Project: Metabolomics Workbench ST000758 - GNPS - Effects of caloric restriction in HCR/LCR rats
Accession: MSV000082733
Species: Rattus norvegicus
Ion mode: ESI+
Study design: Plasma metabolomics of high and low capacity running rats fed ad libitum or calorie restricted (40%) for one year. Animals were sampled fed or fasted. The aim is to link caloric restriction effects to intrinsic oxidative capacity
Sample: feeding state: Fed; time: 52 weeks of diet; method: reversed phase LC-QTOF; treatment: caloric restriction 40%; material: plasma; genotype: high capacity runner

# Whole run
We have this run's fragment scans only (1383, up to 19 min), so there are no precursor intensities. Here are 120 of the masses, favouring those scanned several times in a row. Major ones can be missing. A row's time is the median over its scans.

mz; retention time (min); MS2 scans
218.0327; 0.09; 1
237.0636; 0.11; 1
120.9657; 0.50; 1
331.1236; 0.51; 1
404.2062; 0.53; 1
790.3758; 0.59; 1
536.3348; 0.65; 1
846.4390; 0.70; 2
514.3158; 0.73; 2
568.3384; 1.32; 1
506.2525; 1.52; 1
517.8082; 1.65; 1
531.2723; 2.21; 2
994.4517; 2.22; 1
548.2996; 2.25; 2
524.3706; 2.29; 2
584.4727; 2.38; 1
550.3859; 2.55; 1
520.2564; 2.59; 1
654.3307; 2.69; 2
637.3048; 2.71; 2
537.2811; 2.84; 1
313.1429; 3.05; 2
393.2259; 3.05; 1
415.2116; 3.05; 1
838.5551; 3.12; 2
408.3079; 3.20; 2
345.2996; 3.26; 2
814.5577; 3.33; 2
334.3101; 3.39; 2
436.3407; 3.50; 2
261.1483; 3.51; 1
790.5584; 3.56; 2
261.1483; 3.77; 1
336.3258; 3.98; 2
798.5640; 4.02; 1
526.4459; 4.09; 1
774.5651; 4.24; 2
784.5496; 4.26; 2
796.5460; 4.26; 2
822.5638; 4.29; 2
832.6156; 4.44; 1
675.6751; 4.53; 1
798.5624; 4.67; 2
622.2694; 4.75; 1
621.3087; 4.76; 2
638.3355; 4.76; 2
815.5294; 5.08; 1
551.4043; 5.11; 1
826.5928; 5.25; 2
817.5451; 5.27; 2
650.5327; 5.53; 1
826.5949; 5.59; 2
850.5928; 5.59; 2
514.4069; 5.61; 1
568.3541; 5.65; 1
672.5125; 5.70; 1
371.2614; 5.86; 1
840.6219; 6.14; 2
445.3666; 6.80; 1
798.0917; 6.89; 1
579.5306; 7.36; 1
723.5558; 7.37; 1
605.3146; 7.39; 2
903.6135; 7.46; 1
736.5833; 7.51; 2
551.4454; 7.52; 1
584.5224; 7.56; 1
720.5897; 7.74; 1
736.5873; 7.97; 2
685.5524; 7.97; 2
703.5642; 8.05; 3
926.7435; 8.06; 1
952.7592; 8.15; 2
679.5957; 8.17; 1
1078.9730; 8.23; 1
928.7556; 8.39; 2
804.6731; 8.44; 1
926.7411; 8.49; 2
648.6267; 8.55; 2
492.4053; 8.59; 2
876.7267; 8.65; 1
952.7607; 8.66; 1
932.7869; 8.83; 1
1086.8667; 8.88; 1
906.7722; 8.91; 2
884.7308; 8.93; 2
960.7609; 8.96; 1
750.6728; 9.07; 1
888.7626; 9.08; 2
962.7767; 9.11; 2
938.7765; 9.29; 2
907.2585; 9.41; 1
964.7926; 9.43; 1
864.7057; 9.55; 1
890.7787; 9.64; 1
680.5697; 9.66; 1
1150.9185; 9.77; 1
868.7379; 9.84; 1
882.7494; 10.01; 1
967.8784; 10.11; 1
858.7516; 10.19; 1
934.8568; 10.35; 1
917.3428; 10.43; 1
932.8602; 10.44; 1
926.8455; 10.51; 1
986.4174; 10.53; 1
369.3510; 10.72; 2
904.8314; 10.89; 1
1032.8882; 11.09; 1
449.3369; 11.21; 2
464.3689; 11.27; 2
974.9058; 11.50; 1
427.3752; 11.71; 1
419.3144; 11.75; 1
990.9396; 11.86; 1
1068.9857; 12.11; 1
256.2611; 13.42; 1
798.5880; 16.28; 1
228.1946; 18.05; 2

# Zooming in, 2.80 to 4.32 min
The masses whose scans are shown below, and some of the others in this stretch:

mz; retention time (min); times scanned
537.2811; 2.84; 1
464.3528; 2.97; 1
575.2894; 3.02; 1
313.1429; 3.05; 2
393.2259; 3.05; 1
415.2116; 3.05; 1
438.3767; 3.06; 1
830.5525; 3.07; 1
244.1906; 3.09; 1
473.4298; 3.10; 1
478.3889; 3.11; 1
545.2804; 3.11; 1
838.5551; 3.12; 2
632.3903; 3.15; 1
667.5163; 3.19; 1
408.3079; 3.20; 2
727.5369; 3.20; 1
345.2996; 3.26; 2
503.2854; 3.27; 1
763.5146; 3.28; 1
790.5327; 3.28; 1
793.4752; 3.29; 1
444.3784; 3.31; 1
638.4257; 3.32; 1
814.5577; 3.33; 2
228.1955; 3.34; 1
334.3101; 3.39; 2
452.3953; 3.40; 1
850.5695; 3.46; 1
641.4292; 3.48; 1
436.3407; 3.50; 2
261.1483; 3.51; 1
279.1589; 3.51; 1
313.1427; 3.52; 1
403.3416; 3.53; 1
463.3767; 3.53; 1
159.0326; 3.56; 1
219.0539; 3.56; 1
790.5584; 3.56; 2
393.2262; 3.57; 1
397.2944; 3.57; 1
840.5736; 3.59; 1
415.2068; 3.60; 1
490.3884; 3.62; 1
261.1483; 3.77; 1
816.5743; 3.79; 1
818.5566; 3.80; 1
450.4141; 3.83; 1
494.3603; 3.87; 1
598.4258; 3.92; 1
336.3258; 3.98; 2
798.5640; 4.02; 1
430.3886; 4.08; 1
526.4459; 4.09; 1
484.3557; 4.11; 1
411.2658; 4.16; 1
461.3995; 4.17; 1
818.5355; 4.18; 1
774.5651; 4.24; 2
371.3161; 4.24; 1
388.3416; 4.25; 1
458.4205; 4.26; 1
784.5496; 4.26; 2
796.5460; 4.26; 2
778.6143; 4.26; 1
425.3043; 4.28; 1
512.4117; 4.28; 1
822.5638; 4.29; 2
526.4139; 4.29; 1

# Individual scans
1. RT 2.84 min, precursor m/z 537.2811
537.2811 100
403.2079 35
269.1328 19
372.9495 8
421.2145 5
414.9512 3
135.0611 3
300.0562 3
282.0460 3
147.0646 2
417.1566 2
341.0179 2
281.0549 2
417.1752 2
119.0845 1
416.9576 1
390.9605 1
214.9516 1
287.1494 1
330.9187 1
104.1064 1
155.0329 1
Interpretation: Tentative composition C30H42NaO7+.
Peak assignments:
- 537.2811 C30H42NaO7+ (precursor)
- 403.2079 C21H32NaO6+ (C9H10O lost)
- 269.1328 C21H17+
- 147.0646 C6H11O4+

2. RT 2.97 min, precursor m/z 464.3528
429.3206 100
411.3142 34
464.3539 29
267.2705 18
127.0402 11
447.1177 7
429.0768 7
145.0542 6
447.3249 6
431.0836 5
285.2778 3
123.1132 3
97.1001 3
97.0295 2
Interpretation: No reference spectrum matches. No formula scored well. Losses from the precursor: H2O + NH3 to 429.3206. Small ions: 127.0402 C6H7O3+.

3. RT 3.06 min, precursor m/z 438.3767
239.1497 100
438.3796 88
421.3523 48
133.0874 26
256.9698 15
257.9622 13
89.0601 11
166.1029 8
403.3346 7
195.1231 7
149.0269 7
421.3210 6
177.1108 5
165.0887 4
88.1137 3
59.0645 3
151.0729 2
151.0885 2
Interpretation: Ion C23H52NO6+, likely [M+NH4]+ of C23H48O6; structure open. Class: Organooxygen compounds.
Possible structures for C23H48O6 [M+NH4]+ (probability):
- 2-[2-[2-[2-(2-tridecoxyethoxy)ethoxy]ethoxy]ethoxy]ethanol, CCCCCCCCCCCCCOCCOCCOCCOCCOCCO 20%
- CCCCCCCCCCCC(C)OCCOCCOCCOCCOCCO (in silico) 8%
- CC(C)CC(C)CCCC(C)CCOCCOCCOCCOCCOCCO 3%
- other 69%
Peak assignments:
- 438.3796 C23H52NO6+ (precursor)
- 421.3523 C23H49O6+ (NH3 lost)
- 239.1497 C10H23O6+ (C13H29N lost)
- 195.1231 C8H19O5+

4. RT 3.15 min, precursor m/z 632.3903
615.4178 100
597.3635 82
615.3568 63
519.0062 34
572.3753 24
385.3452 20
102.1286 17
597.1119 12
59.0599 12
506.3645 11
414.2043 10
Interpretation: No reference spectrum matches. No formula scored well. Losses from the precursor: C2H4O2 to 572.3753. Small ions: 102.1286 C6H16N+, 59.0599 C2H7N2+.

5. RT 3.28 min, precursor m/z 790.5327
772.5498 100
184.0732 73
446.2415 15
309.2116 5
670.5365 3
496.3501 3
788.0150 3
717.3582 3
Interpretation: Tentative composition C45H77NO8P+.

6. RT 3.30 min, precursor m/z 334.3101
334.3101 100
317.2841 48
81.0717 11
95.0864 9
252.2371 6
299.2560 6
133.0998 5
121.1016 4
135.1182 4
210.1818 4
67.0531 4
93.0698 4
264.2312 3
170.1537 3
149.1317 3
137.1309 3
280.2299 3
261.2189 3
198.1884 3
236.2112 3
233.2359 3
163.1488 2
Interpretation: Ion formula C22H40NO+; adduct and structure open.
Peak assignments:
- 334.3101 C22H40NO+ (precursor)
- 317.2841 C22H37O+ (NH3 lost)
- 264.2312 C17H30NO+ (C5H10 lost)
- 170.1537 C10H20NO+ (C12H20 lost)
- 163.1488 C12H19+ (C10H21NO lost)
- 135.1182 C10H15+ (C12H25NO lost)
- 121.1016 C9H13+
- 95.0864 C7H11+
- 93.0698 C7H9+

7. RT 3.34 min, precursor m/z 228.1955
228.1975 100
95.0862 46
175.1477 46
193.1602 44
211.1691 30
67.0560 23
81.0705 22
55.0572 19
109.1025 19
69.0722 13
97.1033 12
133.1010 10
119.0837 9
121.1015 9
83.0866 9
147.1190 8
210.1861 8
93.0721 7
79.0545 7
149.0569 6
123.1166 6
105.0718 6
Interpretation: Ion formula C13H26NO2+; adduct and structure open. Class: Fatty Acyls.
Peak assignments:
- 228.1975 C13H26NO2+ (precursor)
- 211.1691 C13H23O2+ (NH3 lost)
- 210.1861 C13H24NO+ (H2O lost)
- 193.1602 C13H21O+ (H2O + NH3 lost)
- 175.1477 C13H19+ (2 H2O + NH3 lost)
- 133.1010 C10H13+
- 123.1166 C9H15+ (C4H11NO2 lost)
- 121.1015 C9H13+
- 109.1025 C8H13+ (C5H13NO2 lost)
- 95.0862 C7H11+ (C6H15NO2 lost)
- 83.0866 C6H11+ (C7H15NO2 lost)
- 81.0705 C6H9+ (C7H17NO2 lost)
- 79.0545 C6H7+

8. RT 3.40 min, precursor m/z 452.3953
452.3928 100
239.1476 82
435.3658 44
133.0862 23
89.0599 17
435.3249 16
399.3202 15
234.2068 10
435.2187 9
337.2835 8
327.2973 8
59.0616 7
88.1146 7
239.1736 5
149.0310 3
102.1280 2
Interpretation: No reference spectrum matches. No formula scored well. Small ions: 89.0599 C4H9O2+, 59.0616 C2H7N2+. Possible markers: 89.0599 (polyethylene glycol unit).

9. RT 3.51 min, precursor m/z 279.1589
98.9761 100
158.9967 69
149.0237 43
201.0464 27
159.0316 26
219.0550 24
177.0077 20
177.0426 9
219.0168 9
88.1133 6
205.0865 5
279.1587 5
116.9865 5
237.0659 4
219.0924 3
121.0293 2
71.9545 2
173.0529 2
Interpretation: Likely calcium adduct ion: CaC10H27N2O4+.

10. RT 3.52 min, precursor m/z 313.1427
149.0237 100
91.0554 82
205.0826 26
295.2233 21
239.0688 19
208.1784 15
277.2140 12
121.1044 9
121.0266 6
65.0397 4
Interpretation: Likely Benzyl butyl phthalate, CCCCOC(=O)c1ccccc1C(=O)OCc1ccccc1 or a close isomer (C19H20O4, [M+H]+). This scan alone may not settle the call.
Peak assignments:
- 149.0237 C8H5O3+ (C11H16O lost)
- 91.0554 C7H7+
- 65.0397 C5H5+

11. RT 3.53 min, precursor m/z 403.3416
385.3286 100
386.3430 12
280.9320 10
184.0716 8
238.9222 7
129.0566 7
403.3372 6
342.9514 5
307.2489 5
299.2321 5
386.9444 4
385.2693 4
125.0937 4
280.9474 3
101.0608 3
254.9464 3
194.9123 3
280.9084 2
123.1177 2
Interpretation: Tentative composition C23H47O5+. This scan alone may not settle the call.

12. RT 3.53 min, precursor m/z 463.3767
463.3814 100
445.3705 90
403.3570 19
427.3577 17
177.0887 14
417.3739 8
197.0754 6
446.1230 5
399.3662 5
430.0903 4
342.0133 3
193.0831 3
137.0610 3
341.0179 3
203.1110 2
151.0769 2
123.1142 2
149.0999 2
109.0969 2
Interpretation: Tentative composition C29H51O4+. This scan alone may not settle the call.
Peak assignments:
- 463.3814 C29H51O4+ (precursor)
- 445.3705 C29H49O3+ (H2O lost)
- 427.3577 C29H47O2+ (2 H2O lost)
- 417.3739 C28H49O2+ (CH2O2 lost)
- 403.3570 C27H47O2+ (C2H4O2 lost)

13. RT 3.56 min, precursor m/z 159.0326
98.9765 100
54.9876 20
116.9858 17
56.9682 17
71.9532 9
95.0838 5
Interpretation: Likely inorganic or metal-containing ion.

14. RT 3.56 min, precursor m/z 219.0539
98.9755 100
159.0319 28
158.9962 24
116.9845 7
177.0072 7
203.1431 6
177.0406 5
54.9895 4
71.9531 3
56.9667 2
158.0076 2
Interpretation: Likely metal adduct ion.

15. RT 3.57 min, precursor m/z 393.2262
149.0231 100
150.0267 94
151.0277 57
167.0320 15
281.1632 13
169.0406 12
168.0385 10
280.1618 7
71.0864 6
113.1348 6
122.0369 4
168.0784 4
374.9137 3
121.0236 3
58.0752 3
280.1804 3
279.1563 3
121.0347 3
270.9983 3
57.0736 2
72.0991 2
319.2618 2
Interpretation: Tentative composition C22H33O6+. The call may need more than this one scan. Some main peaks are unassigned, so the spectrum may be mixed.

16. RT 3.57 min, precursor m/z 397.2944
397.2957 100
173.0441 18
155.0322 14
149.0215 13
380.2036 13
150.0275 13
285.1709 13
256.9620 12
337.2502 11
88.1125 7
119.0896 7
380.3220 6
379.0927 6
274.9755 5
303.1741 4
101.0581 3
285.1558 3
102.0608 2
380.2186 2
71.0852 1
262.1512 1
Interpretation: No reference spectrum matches. No formula scored well. Small ions: 88.1125 C5H14N+, 71.0852 C5H11+.

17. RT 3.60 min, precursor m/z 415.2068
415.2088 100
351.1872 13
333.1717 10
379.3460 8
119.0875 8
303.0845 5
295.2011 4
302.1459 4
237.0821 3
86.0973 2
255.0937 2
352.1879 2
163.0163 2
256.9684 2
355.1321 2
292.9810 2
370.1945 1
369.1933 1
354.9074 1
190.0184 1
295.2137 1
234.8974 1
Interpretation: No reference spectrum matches. No formula scored well. Small ions: 86.0973 C5H12N+. Possible markers: 86.0973 (leucine or isoleucine immonium).

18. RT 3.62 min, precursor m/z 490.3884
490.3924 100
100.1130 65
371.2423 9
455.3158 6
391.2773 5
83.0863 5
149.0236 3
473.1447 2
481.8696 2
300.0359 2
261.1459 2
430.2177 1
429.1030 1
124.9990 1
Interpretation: Ion C30H52NO4+, likely [M+H]+ of C30H51NO4; structure open. Class: Steroids and steroid derivatives.
Peak assignments:
- 490.3924 C30H52NO4+ (precursor)
- 149.0236 C8H5O3+
- 100.1130 C6H14N+
- 83.0863 C6H11+

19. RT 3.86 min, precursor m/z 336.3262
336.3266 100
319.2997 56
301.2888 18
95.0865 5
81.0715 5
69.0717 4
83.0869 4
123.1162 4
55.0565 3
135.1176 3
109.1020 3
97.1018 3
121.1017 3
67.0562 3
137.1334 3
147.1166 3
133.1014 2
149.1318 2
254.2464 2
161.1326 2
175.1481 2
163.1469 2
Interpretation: Ion formula C22H42NO+; adduct and structure open.
Peak assignments:
- 336.3266 C22H42NO+ (precursor)
- 319.2997 C22H39O+ (NH3 lost)
- 301.2888 C22H37+ (H2O + NH3 lost)
- 149.1318 C11H17+ (C11H25NO lost)
- 147.1166 C11H15+
- 137.1334 C10H17+ (C12H25NO lost)
- 135.1176 C10H15+
- 133.1014 C10H13+
- 123.1162 C9H15+
- 121.1017 C9H13+
- 109.1020 C8H13+
- 97.1018 C7H13+
- 95.0865 C7H11+
- 83.0869 C6H11+

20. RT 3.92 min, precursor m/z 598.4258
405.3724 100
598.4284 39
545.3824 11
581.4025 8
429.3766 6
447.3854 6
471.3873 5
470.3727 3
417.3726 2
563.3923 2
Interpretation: Ion C33H60NO8+, likely [M+NH4]+ of C33H56O8; structure open.
Possible structures for C33H56O8 [M+NH4]+ (probability):
- CCCCCCCCCCCCCCCCCCCCCc1cc(O)cc(OC2OC(C(=O)O)C(O)C(O)C2O)c1 (in silico) 21%
- other 79%
Peak assignments:
- 598.4284 C33H60NO8+ (precursor)
- 581.4025 C33H57O8+ (NH3 lost)
- 545.3824 C33H53O6+ (2 H2O + NH3 lost)
- 471.3873 C31H51O3+
- 447.3854 C29H51O3+ (C4H9NO5 lost)
- 429.3766 C29H49O2+ (C4H11NO6 lost)
- 405.3724 C27H49O2+ (C6H11NO6 lost)

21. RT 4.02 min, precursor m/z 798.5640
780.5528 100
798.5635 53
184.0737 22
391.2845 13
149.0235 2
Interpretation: Ion C44H81NO9P+, likely [M+H]+ of C44H80NO9P; structure open. Class: Glycerophospholipids.
Peak assignments:
- 798.5635 C44H81NO9P+ (precursor)
- 780.5528 C44H79NO8P+ (H2O lost)
- 391.2845 C24H39O4+
- 184.0737 C5H15NO4P+

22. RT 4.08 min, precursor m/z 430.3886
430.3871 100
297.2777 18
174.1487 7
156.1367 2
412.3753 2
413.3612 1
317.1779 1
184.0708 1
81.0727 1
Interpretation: Ion C25H52NO4+, likely [M+H]+ of C25H51NO4; structure open. Class: Fatty Acyls.
Possible structures for C25H51NO4 [M+H]+ (probability):
- CCCCCCCCCCCCCCCC(=O)OC(C)CN(CC(C)O)CC(C)O (in silico) 17%
- other 83%
Peak assignments:
- 430.3871 C25H52NO4+ (precursor)
- 413.3612 C25H49O4+ (NH3 lost)
- 297.2777 C19H37O2+ (C6H15NO2 lost)
- 174.1487 C9H20NO2+

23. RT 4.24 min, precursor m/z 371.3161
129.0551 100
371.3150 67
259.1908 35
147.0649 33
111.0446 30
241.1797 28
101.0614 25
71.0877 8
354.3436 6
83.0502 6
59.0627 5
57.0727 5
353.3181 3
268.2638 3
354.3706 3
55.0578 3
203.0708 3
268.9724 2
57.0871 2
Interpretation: Level 2: Di(2-ethylhexyl) adipate | C22H42O4 | [M+H]+ | CCCCC(CC)COC(=O)CCCCC(=O)OCC(CC)CCCC. Class: Lipids and lipid-like molecules / Fatty Acyls.
Peak assignments:
- 371.3150 C22H43O4+ (precursor)
- 259.1908 C14H27O4+ (piece *OC(=O)CCCCC(=O)OCC(CC)CCCC)
- 241.1797 C14H25O3+ (piece *C(=O)CCCCC(=O)OCC(CC)CCCC)
- 147.0649 C6H11O4+
- 129.0551 C6H9O3+
- 111.0446 C6H7O2+
- 83.0502 C5H7O+

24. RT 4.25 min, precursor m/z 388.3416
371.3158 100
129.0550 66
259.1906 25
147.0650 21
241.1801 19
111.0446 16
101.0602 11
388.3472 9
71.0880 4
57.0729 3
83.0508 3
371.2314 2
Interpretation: Ion formula C22H46NO4+; adduct and structure open.
Peak assignments:
- 388.3472 C22H46NO4+ (precursor)
- 371.3158 C22H43O4+ (NH3 lost)
- 259.1906 C14H27O4+ (C8H19N lost)
- 147.0650 C6H11O4+
- 129.0550 C6H9O3+
- 111.0446 C6H7O2+
- 101.0602 C5H9O2+

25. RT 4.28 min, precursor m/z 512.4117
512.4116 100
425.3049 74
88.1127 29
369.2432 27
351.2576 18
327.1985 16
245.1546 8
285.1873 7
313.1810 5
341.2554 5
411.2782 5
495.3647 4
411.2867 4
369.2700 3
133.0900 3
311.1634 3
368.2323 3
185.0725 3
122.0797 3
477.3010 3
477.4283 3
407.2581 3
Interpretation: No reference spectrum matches. Formula candidates: C33H54NO3+, score 0.28. Small ions: 88.1127 C5H14N+.

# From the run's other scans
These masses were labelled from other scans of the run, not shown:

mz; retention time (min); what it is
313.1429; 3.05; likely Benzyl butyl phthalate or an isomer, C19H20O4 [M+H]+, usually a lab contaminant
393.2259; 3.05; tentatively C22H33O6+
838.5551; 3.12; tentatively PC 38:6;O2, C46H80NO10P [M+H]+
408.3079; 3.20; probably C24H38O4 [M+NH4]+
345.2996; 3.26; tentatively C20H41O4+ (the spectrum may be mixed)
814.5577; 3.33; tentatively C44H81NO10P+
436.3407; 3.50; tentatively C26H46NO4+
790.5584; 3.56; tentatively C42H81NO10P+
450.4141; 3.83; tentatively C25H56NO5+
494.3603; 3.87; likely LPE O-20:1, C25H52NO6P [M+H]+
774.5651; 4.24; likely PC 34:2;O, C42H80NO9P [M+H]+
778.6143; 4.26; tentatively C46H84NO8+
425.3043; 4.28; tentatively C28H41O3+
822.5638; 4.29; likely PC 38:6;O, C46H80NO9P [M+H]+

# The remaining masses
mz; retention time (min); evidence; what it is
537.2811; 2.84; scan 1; tentatively C30H42NaO7+
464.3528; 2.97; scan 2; not assigned
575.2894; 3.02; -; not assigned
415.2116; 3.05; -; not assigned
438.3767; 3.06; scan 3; probably C23H48O6 [M+NH4]+
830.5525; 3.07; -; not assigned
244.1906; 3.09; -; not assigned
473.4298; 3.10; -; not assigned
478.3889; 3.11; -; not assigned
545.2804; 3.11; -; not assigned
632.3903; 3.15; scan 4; not assigned
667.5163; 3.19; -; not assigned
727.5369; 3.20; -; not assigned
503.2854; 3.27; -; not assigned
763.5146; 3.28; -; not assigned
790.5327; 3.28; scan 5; tentatively C45H77NO8P+
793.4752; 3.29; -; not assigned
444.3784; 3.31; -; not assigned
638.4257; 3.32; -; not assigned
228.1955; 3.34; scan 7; C13H26NO2+
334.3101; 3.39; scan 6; C22H40NO+
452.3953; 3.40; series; probably a PEG-type polymer or detergent, one of a series with steps of C2H4O
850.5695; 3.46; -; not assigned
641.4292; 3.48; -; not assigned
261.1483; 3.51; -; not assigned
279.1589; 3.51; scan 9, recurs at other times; probably a calcium adduct ion (perhaps background, or a peak's tail)
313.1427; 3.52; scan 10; likely Benzyl butyl phthalate or an isomer, C19H20O4 [M+H]+, usually a lab contaminant
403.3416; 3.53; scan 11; tentatively C23H47O5+
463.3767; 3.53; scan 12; tentatively C29H51O4+
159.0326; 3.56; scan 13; probably an inorganic or metal-containing ion
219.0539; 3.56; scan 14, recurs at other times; probably a metal adduct ion (perhaps background, or a peak's tail)
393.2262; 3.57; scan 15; tentatively C22H33O6+ (the spectrum may be mixed)
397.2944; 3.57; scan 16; not assigned
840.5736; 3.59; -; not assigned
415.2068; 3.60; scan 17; not assigned
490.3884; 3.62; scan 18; probably C30H51NO4 [M+H]+
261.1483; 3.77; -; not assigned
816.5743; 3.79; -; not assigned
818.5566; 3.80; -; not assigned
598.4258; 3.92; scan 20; probably C33H56O8 [M+NH4]+
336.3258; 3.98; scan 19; C22H42NO+
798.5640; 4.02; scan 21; probably C44H80NO9P [M+H]+
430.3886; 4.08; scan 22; probably C25H51NO4 [M+H]+
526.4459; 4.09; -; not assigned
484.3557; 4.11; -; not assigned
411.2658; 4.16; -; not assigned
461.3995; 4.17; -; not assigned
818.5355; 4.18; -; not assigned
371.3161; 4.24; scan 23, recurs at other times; putatively Di(2-ethylhexyl) adipate, C22H42O4 [M+H]+, usually a lab contaminant (perhaps background, or a peak's tail)
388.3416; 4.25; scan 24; C22H46NO4+
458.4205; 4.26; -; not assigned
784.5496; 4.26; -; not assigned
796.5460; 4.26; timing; probably [M+Na]+ of the molecule that gives 774.5651 (likely PC 34:2;O)
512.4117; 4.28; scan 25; not assigned
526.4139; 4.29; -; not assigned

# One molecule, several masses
- At 4.24 min, 2 masses probably come from one molecule, likely PC 34:2;O (C42H80NO9P): 774.5651 [M+H]+ and 796.5460 [M+Na]+.